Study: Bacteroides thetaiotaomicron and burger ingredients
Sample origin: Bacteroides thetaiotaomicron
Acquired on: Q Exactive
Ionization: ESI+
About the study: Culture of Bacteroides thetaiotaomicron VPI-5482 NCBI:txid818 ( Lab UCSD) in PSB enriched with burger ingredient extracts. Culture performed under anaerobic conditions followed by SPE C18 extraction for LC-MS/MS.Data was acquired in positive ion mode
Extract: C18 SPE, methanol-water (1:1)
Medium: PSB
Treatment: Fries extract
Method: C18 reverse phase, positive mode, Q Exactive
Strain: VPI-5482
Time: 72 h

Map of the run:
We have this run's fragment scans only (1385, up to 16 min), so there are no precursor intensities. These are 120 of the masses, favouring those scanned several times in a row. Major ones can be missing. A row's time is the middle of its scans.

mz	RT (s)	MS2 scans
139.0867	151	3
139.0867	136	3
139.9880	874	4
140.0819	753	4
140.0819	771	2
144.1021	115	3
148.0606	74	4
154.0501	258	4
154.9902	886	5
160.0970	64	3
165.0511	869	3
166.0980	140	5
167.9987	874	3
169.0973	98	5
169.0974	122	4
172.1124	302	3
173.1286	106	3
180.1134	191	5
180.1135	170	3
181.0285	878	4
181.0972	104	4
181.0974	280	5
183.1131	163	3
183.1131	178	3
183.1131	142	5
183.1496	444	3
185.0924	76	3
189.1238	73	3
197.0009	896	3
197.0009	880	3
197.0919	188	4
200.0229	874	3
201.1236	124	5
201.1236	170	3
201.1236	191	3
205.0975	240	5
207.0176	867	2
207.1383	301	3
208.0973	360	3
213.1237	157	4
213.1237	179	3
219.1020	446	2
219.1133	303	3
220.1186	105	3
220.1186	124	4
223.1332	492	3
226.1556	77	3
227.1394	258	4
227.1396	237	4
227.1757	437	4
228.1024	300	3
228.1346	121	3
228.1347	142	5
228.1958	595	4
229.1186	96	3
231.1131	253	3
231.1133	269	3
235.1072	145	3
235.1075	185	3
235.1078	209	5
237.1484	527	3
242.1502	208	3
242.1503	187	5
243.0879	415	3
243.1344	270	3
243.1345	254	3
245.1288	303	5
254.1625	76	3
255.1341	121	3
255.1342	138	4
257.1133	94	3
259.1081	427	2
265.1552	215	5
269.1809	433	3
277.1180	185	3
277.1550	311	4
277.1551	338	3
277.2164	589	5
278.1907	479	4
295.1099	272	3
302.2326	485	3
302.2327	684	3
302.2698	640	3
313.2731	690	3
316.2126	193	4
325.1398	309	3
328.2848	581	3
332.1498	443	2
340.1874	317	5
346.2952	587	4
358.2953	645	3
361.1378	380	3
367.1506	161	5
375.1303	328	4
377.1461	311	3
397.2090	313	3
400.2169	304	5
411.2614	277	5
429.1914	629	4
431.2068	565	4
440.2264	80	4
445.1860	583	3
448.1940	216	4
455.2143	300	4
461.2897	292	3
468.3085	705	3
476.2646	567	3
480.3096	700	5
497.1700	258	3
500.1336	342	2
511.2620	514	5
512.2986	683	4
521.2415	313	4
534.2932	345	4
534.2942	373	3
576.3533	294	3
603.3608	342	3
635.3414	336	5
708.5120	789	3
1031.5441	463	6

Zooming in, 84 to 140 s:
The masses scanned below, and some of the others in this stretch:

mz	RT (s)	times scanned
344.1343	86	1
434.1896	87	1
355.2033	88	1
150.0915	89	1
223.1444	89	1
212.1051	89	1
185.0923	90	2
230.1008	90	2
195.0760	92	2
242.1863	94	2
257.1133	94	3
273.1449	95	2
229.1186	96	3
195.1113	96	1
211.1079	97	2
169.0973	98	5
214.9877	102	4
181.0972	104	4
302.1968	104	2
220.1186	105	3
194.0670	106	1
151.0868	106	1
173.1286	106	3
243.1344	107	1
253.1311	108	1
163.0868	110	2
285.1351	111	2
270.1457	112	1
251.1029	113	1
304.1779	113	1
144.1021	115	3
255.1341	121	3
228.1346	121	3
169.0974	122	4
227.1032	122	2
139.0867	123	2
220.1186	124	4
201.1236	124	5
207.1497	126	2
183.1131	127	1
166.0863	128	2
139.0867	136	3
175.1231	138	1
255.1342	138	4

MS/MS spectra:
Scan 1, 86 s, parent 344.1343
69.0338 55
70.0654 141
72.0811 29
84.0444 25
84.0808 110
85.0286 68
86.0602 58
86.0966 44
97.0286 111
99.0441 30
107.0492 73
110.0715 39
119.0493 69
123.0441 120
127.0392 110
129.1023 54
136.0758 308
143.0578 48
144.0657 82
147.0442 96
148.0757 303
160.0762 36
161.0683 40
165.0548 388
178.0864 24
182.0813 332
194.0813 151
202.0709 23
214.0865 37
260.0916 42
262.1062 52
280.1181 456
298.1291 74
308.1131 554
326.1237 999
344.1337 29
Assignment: [M+H]+ of C15H21NO8; probably N-Fructosyl tyrosine, O=C(O)C(Cc1ccc(O)cc1)NCC1(O)OC(CO)C(O)C1O or a near isomer. Class: Carboxylic acids and derivatives.
Peaks: m/z 344.1337 C15H22NO8+ (precursor); m/z 326.1237 C15H20NO7+ loss of H2O; m/z 308.1131 C15H18NO6+ loss of 2 H2O; m/z 298.1291 C14H20NO6+ loss of CH2O2; m/z 280.1181 C14H18NO5+ loss of CH2O2 + H2O; m/z 260.0916 C14H14NO4+; m/z 194.0813 C10H12NO3+; m/z 182.0813 C9H12NO3+; m/z 165.0548 C9H9O3+; m/z 148.0757 C9H10NO+; m/z 147.0442 C9H7O2+; m/z 144.0657 C6H10NO3+; m/z 136.0758 C8H10NO+; m/z 127.0392 C6H7O3+; m/z 123.0441 C7H7O2+; m/z 119.0493 C8H7O+; m/z 107.0492 C7H7O+; m/z 97.0286 C5H5O2+; m/z 86.0966 C5H12N+; m/z 86.0602 C4H8NO+; m/z 85.0286 C4H5O2+; m/z 84.0808 C5H10N+; m/z 70.0654 C4H8N+; m/z 69.0338 C4H5O+
Candidates for C15H21NO8 [M+H]+, with the chance of each: N-Fructosyl tyrosine, O=C(O)C(Cc1ccc(O)cc1)NCC1(O)OC(CO)C(O)C1O (0.27); N-(1-deoxy-fructopyranos-1-yl)-tyrosine betaine, O=C(O)C(Cc1ccc(O)cc1)NCC1(O)OCC(O)C(O)C1O (0.15); O=C(O)C(Cc1ccc(O)cc1)NCC(=O)C(O)C(O)C(O)CO (0.03); none of these (0.55)

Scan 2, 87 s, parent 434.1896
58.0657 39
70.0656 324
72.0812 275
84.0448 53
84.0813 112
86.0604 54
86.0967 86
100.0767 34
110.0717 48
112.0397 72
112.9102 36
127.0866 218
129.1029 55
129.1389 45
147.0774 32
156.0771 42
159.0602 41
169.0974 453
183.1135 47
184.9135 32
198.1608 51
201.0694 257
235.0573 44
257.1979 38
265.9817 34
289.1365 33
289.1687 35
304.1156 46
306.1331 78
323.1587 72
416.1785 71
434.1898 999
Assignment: Ion C17H32N5O4S2+, likely [M+H]+ of C17H31N5O4S2; structure open. A better scan would help confirm this.
Peaks: m/z 434.1898 C17H32N5O4S2+ (precursor); m/z 416.1785 C17H30N5O3S2+ loss of H2O; m/z 304.1156 C12H22N3O2S2+; m/z 289.1687 C12H25N4O2S+; m/z 289.1365 C16H21N2OS+; m/z 257.1979 C12H25N4O2+; m/z 198.1608 C10H20N3O+; m/z 183.1135 C9H15N2O2+; m/z 169.0974 C8H13N2O2+; m/z 156.0771 C6H10N3O2+; m/z 147.0774 C5H11N2O3+; m/z 129.1389 C7H17N2+; m/z 129.1029 C6H13N2O+; m/z 127.0866 C6H11N2O+; m/z 112.0397 C5H6NO2+; m/z 110.0717 C5H8N3+; m/z 100.0767 C5H10NO+; m/z 86.0967 C5H12N+; m/z 86.0604 C4H8NO+; m/z 84.0813 C5H10N+; m/z 84.0448 C4H6NO+; m/z 72.0812 C4H10N+; m/z 70.0656 C4H8N+; m/z 58.0657 C3H8N+

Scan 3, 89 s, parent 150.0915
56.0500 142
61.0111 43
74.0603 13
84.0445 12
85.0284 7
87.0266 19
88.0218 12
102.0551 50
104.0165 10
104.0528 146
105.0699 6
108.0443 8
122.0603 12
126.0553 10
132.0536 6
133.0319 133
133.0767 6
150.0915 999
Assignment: Low-mass fragments fit 122.0603 C7H8NO+, 84.0445 C4H6NO+, 56.0500 C3H6N+.

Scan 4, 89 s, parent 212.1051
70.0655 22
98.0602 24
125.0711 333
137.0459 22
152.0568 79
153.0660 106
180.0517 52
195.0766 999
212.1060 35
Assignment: No annotation.

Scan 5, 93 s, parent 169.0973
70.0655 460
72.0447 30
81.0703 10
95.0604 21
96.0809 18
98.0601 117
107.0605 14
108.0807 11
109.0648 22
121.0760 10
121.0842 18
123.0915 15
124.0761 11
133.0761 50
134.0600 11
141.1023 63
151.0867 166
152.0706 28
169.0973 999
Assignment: Tentatively Cyclo(-Ala-Pro), CC1N=C(O)C2CCCN2C1=O (C8H12N2O2, [M+H]+). Class: Carboxylic acids and derivatives.
Peaks: m/z 169.0973 C8H13N2O2+ (precursor); m/z 152.0706 C8H10NO2+ loss of NH3; m/z 151.0867 C8H11N2O+ loss of H2O; m/z 141.1023 C7H13N2O+ loss of CO; m/z 133.0761 C8H9N2+ loss of 2 H2O; m/z 109.0648 C7H9O+ loss of CH4N2O; m/z 98.0601 C5H8NO+ loss of C3H5NO; m/z 95.0604 C5H7N2+ loss of C3H6O2; m/z 72.0447 C3H6NO+ loss of C5H7NO; m/z 70.0655 C4H8N+ loss of C4H5NO2
Candidates for C8H12N2O2 [M+H]+, with the chance of each: Cyclo(-Ala-Pro), CC1N=C(O)C2CCCN2C1=O (0.70); none of these (0.30)

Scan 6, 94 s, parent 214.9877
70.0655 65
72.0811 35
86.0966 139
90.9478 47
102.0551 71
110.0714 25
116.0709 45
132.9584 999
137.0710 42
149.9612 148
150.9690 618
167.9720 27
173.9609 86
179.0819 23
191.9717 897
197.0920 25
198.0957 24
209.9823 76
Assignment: Reads as inorganic or metal-containing ion.

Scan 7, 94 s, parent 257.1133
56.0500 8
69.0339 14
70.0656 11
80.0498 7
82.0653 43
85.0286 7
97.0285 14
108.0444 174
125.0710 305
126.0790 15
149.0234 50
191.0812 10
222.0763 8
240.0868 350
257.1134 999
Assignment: Tentatively 1-(beta-Ribofuranosyl)-1,4-dihydronicotinamide, NC(=O)C1=CN(C2OC(CO)C(O)C2O)C=CC1 (C11H16N2O5, [M+H]+).
Peaks: m/z 257.1134 C11H17N2O5+ (precursor); m/z 240.0868 C11H14NO5+ loss of NH3; m/z 149.0234 C8H5O3+; m/z 125.0710 C6H9N2O+; m/z 108.0444 C6H6NO+; m/z 97.0285 C5H5O2+; m/z 82.0653 C5H8N+
Candidates for C11H16N2O5 [M+H]+, with the chance of each: 1-(beta-Ribofuranosyl)-1,4-dihydronicotinamide, NC(=O)C1=CN(C2OC(CO)C(O)C2O)C=CC1 (0.59); NC(=O)C1=CN(C2(O)COC(CO)C2O)C=CC1 (0.03); none of these (0.38)

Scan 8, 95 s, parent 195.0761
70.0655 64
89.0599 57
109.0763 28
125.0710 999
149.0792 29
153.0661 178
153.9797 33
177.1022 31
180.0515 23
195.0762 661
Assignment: [M+H-H2O]+ of C9H12N2O4; a weak lead is O=C(O)CC1NC(=O)C2CCCN2C1=O or something close to it.
Peaks: m/z 195.0762 C9H11N2O3+ (precursor); m/z 153.0661 C7H9N2O2+ loss of C2H2O; m/z 125.0710 C6H9N2O+ loss of C3H2O2; m/z 70.0655 C4H8N+

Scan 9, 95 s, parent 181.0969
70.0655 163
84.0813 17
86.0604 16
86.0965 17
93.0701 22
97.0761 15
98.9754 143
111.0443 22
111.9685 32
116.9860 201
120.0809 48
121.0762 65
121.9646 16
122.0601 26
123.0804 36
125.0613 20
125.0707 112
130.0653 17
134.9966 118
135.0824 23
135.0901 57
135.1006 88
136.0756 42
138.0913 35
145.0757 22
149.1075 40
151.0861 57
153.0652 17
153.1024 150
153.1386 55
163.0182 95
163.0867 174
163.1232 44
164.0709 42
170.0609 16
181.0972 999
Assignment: Ion formula C9H13N2O2+; adduct and structure open. A better scan would help confirm this.
Peaks: m/z 181.0972 C9H13N2O2+ (precursor); m/z 164.0709 C9H10NO2+ loss of NH3; m/z 163.0867 C9H11N2O+ loss of H2O; m/z 153.1024 C8H13N2O+ loss of CO; m/z 153.0652 C7H9N2O2+ loss of C2H4; m/z 151.0861 C8H11N2O+ loss of CH2O; m/z 145.0757 C9H9N2+ loss of 2 H2O; m/z 138.0913 C8H12NO+ loss of HNCO; m/z 136.0756 C8H10NO+ loss of CH3NO; m/z 125.0707 C6H9N2O+ loss of C3H4O; m/z 123.0804 C8H11O+ loss of CH2N2O; m/z 122.0601 C7H8NO+ loss of C2H5NO; m/z 121.0762 C7H9N2+ loss of C2H4O2; m/z 120.0809 C8H10N+ loss of CH3NO2; m/z 111.0443 C6H7O2+ loss of C3H6N2; m/z 97.0761 C5H9N2+ loss of C4H4O2; m/z 93.0701 C7H9+ loss of C2H4N2O2; m/z 86.0604 C4H8NO+ loss of C5H5NO; m/z 84.0813 C5H10N+ loss of C4H3NO2; m/z 70.0655 C4H8N+

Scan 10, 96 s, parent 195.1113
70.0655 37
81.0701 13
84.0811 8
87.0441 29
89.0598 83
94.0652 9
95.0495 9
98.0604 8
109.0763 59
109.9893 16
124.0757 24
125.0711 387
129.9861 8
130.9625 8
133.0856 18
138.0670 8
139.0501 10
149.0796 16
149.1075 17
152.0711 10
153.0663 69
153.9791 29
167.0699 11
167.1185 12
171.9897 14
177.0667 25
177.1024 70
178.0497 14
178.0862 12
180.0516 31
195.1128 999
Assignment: Low-mass fragments fit 153.0663 C7H9N2O2+, 125.0711 C6H9N2O+, 124.0757 C7H10NO+, 109.0763 C6H9N2+, 89.0598 C4H9O2+, 87.0441 C4H7O2+, 70.0655 C4H8N+. Possible markers: 89.0598 (polyethylene glycol unit).

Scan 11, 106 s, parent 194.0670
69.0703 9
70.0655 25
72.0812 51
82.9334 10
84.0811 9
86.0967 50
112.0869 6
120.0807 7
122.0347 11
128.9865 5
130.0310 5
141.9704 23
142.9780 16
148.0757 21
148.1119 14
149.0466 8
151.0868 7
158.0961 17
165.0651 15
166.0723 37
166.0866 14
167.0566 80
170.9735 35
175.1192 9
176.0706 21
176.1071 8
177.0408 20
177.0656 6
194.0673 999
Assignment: Ion formula probably C7H8N5O2+. This spectrum alone may not be enough to confirm it.

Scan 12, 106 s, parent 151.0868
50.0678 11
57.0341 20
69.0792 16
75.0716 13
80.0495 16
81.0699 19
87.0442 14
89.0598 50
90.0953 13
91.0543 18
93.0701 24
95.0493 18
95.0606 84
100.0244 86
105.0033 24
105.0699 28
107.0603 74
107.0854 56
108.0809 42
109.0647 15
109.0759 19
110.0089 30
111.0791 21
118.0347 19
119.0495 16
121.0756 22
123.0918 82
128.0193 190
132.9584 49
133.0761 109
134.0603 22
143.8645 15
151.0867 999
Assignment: Ion formula C8H11N2O+; adduct and structure open.

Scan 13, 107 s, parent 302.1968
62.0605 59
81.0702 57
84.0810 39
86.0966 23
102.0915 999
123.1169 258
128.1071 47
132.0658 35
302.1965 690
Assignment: Tentatively CC1(C)CC(OC(=O)CCC(=O)O)CC(C)(C)N1CCO (C15H27NO5, [M+H]+).
Peaks: m/z 302.1965 C15H28NO5+ (precursor); m/z 128.1071 C7H14NO+; m/z 123.1169 C9H15+; m/z 102.0915 C5H12NO+; m/z 81.0702 C6H9+; m/z 62.0605 C2H8NO+
Candidates for C15H27NO5 [M+H]+, with the chance of each: CC1(C)CC(OC(=O)CCC(=O)O)CC(C)(C)N1CCO (0.65); CC1(C)CC(O)CC(C)(C)N1CCOC(=O)CCC(=O)O (0.05); CCON1C(C)(C)CC(OC(=O)CCC(=O)O)CC1(C)C (0.04); CC(O)N1C(C)(C)CC(OC(=O)CCC(=O)O)CC1(C)C (0.03); none of these (0.23)

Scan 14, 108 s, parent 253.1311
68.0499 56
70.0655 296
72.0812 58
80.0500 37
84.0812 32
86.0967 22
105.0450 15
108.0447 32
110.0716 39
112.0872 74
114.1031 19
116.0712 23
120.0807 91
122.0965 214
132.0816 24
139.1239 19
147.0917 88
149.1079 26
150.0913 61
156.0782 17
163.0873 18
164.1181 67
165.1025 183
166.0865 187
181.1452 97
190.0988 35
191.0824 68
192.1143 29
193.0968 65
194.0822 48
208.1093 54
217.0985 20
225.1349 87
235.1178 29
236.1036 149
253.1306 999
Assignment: Ion C11H17N4O3+, likely [M+H]+ of C11H16N4O3; structure open.
Peaks: m/z 253.1306 C11H17N4O3+ (precursor); m/z 236.1036 C11H14N3O3+ loss of NH3; m/z 225.1349 C10H17N4O2+ loss of CO; m/z 194.0822 C10H12NO3+ loss of CH5N3; m/z 193.0968 C10H13N2O2+ loss of CH4N2O; m/z 192.1143 C10H14N3O+ loss of CH3NO2; m/z 191.0824 C10H11N2O2+ loss of CH6N2O; m/z 181.1452 C9H17N4+ loss of C2O3; m/z 166.0865 C9H12NO2+ loss of C2H5N3O; m/z 165.1025 C9H13N2O+ loss of C2H4N2O2; m/z 164.1181 C9H14N3+ loss of C2H3NO3; m/z 163.0873 C9H11N2O+ loss of C2H6N2O2; m/z 150.0913 C9H12NO+; m/z 149.1079 C9H13N2+; m/z 147.0917 C9H11N2+; m/z 139.1239 C8H15N2+; m/z 132.0816 C9H10N+; m/z 122.0965 C8H12N+; m/z 120.0807 C8H10N+; m/z 116.0712 C5H10NO2+; m/z 114.1031 C5H12N3+; m/z 112.0872 C5H10N3+; m/z 110.0716 C5H8N3+; m/z 108.0447 C6H6NO+; m/z 105.0450 C6H5N2+; m/z 86.0967 C5H12N+; m/z 84.0812 C5H10N+; m/z 80.0500 C5H6N+; m/z 72.0812 C4H10N+; m/z 70.0655 C4H8N+; m/z 68.0499 C4H6N+

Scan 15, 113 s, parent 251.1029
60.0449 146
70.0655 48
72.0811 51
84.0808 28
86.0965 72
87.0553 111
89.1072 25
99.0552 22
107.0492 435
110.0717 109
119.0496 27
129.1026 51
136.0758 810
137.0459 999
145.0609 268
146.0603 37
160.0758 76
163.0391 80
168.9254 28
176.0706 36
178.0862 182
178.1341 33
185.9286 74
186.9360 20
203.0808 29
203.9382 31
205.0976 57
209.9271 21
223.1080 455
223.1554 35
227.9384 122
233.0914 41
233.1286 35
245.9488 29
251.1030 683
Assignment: Ion formula C12H15N2O4+; adduct and structure open. Class: Carboxylic acids and derivatives.
Peaks: m/z 251.1030 C12H15N2O4+ (precursor); m/z 233.0914 C12H13N2O3+ loss of H2O; m/z 223.1080 C11H15N2O3+ loss of CO; m/z 205.0976 C11H13N2O2+ loss of CH2O2; m/z 178.0862 C10H12NO2+ loss of C2H3NO2; m/z 163.0391 C9H7O3+ loss of C3H8N2O; m/z 160.0758 C10H10NO+ loss of C2H5NO3; m/z 145.0609 C5H9N2O3+; m/z 136.0758 C8H10NO+; m/z 107.0492 C7H7O+; m/z 87.0553 C3H7N2O+; m/z 72.0811 C4H10N+; m/z 70.0655 C4H8N+; m/z 60.0449 C2H6NO+

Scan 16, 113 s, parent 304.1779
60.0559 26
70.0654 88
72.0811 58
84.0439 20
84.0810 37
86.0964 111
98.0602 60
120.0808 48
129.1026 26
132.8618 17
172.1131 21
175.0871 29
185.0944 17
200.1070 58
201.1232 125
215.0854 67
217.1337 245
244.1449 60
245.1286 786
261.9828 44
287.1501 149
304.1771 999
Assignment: [M+H]+ of C15H21N5O2; probably N=C(N)NCCCC1NC(=O)C(Cc2ccccc2)NC1=O or a near isomer. Class: Carboxylic acids and derivatives.
Peaks: m/z 304.1771 C15H22N5O2+ (precursor); m/z 287.1501 C15H19N4O2+ loss of NH3; m/z 245.1286 C14H17N2O2+ loss of CH5N3; m/z 244.1449 C14H18N3O+ loss of CH4N2O; m/z 217.1337 C13H17N2O+ loss of C2H5N3O; m/z 200.1070 C13H14NO+; m/z 120.0808 C8H10N+; m/z 98.0602 C5H8NO+; m/z 86.0964 C5H12N+; m/z 84.0810 C5H10N+; m/z 72.0811 C4H10N+; m/z 70.0654 C4H8N+

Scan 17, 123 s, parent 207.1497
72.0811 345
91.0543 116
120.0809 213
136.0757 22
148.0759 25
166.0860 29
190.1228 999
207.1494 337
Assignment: Ion C12H19N2O+, likely [M+H]+ of C12H18N2O; structure open. Class: Benzene and substituted derivatives.
Peaks: m/z 207.1494 C12H19N2O+ (precursor); m/z 190.1228 C12H16NO+ loss of NH3; m/z 120.0809 C8H10N+ loss of C4H9NO; m/z 91.0543 C7H7+; m/z 72.0811 C4H10N+
Candidates for C12H18N2O [M+H]+, with the chance of each: N-(4-aminobutyl)-2-phenylacetamide, NCCCCNC(=O)Cc1ccccc1 (in silico) (0.22); none of these (0.78)

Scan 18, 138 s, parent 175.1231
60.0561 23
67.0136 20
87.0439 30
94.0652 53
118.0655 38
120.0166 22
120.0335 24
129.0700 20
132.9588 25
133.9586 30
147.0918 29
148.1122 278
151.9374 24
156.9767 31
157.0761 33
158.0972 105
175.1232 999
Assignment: Ion C11H15N2+, likely [M+H]+ of C11H14N2; structure open. A better scan would help confirm this.
Peaks: m/z 175.1232 C11H15N2+ (precursor); m/z 158.0972 C11H12N+ loss of NH3; m/z 148.1122 C10H14N+ loss of HCN; m/z 147.0918 C9H11N2+ loss of C2H4; m/z 129.0700 C10H9+ loss of CH6N2; m/z 118.0655 C8H8N+ loss of C3H7N; m/z 94.0652 C6H8N+ loss of C5H7N

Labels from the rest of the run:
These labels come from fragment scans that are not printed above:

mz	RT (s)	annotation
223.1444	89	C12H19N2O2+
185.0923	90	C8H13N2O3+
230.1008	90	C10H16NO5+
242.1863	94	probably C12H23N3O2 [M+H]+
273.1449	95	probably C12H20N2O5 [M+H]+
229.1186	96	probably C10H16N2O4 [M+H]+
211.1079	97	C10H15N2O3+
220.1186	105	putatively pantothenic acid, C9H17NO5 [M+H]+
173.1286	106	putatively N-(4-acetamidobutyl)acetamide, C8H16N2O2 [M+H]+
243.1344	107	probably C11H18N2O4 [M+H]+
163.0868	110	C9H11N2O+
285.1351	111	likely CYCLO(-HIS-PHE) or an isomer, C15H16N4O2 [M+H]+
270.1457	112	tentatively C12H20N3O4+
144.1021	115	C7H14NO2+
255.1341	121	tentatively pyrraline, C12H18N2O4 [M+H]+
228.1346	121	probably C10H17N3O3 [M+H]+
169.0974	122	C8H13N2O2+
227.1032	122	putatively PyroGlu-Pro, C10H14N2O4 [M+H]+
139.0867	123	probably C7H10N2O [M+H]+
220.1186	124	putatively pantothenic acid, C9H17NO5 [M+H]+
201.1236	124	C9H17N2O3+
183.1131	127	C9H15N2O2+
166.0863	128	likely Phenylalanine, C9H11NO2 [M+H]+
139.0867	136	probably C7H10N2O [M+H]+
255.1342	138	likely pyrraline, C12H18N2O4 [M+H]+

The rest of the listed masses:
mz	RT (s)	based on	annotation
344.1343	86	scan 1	likely N-Fructosyl tyrosine or an isomer, C15H21NO8 [M+H]+
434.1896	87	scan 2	probably C17H31N5O4S2 [M+H]+
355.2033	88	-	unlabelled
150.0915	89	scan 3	unlabelled
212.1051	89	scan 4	unlabelled
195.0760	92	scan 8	tentatively O=C(O)CC1NC(=O)C2CCCN2C1=O or an isomer, C9H12N2O4 [M+H-H2O]+
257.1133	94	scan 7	tentatively 1-(beta-Ribofuranosyl)-1,4-dihydronicotinamide, C11H16N2O5 [M+H]+
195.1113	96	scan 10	unlabelled
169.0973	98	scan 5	tentatively Cyclo(-Ala-Pro), C8H12N2O2 [M+H]+
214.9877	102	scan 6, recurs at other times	probably an inorganic or metal-containing ion (perhaps background, or a peak's tail)
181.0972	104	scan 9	probably C9H13N2O2+
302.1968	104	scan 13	tentatively CC1(C)CC(OC(=O)CCC(=O)O)CC(C)(C)N1CCO, C15H27NO5 [M+H]+, usually a lab contaminant
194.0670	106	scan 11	tentatively C7H8N5O2+
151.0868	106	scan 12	probably C8H11N2O+
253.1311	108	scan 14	probably C11H16N4O3 [M+H]+
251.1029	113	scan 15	C12H15N2O4+
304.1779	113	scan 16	likely N=C(N)NCCCC1NC(=O)C(Cc2ccccc2)NC1=O or an isomer, C15H21N5O2 [M+H]+
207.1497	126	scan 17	probably C12H18N2O [M+H]+
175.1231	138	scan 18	probably C11H14N2 [M+H]+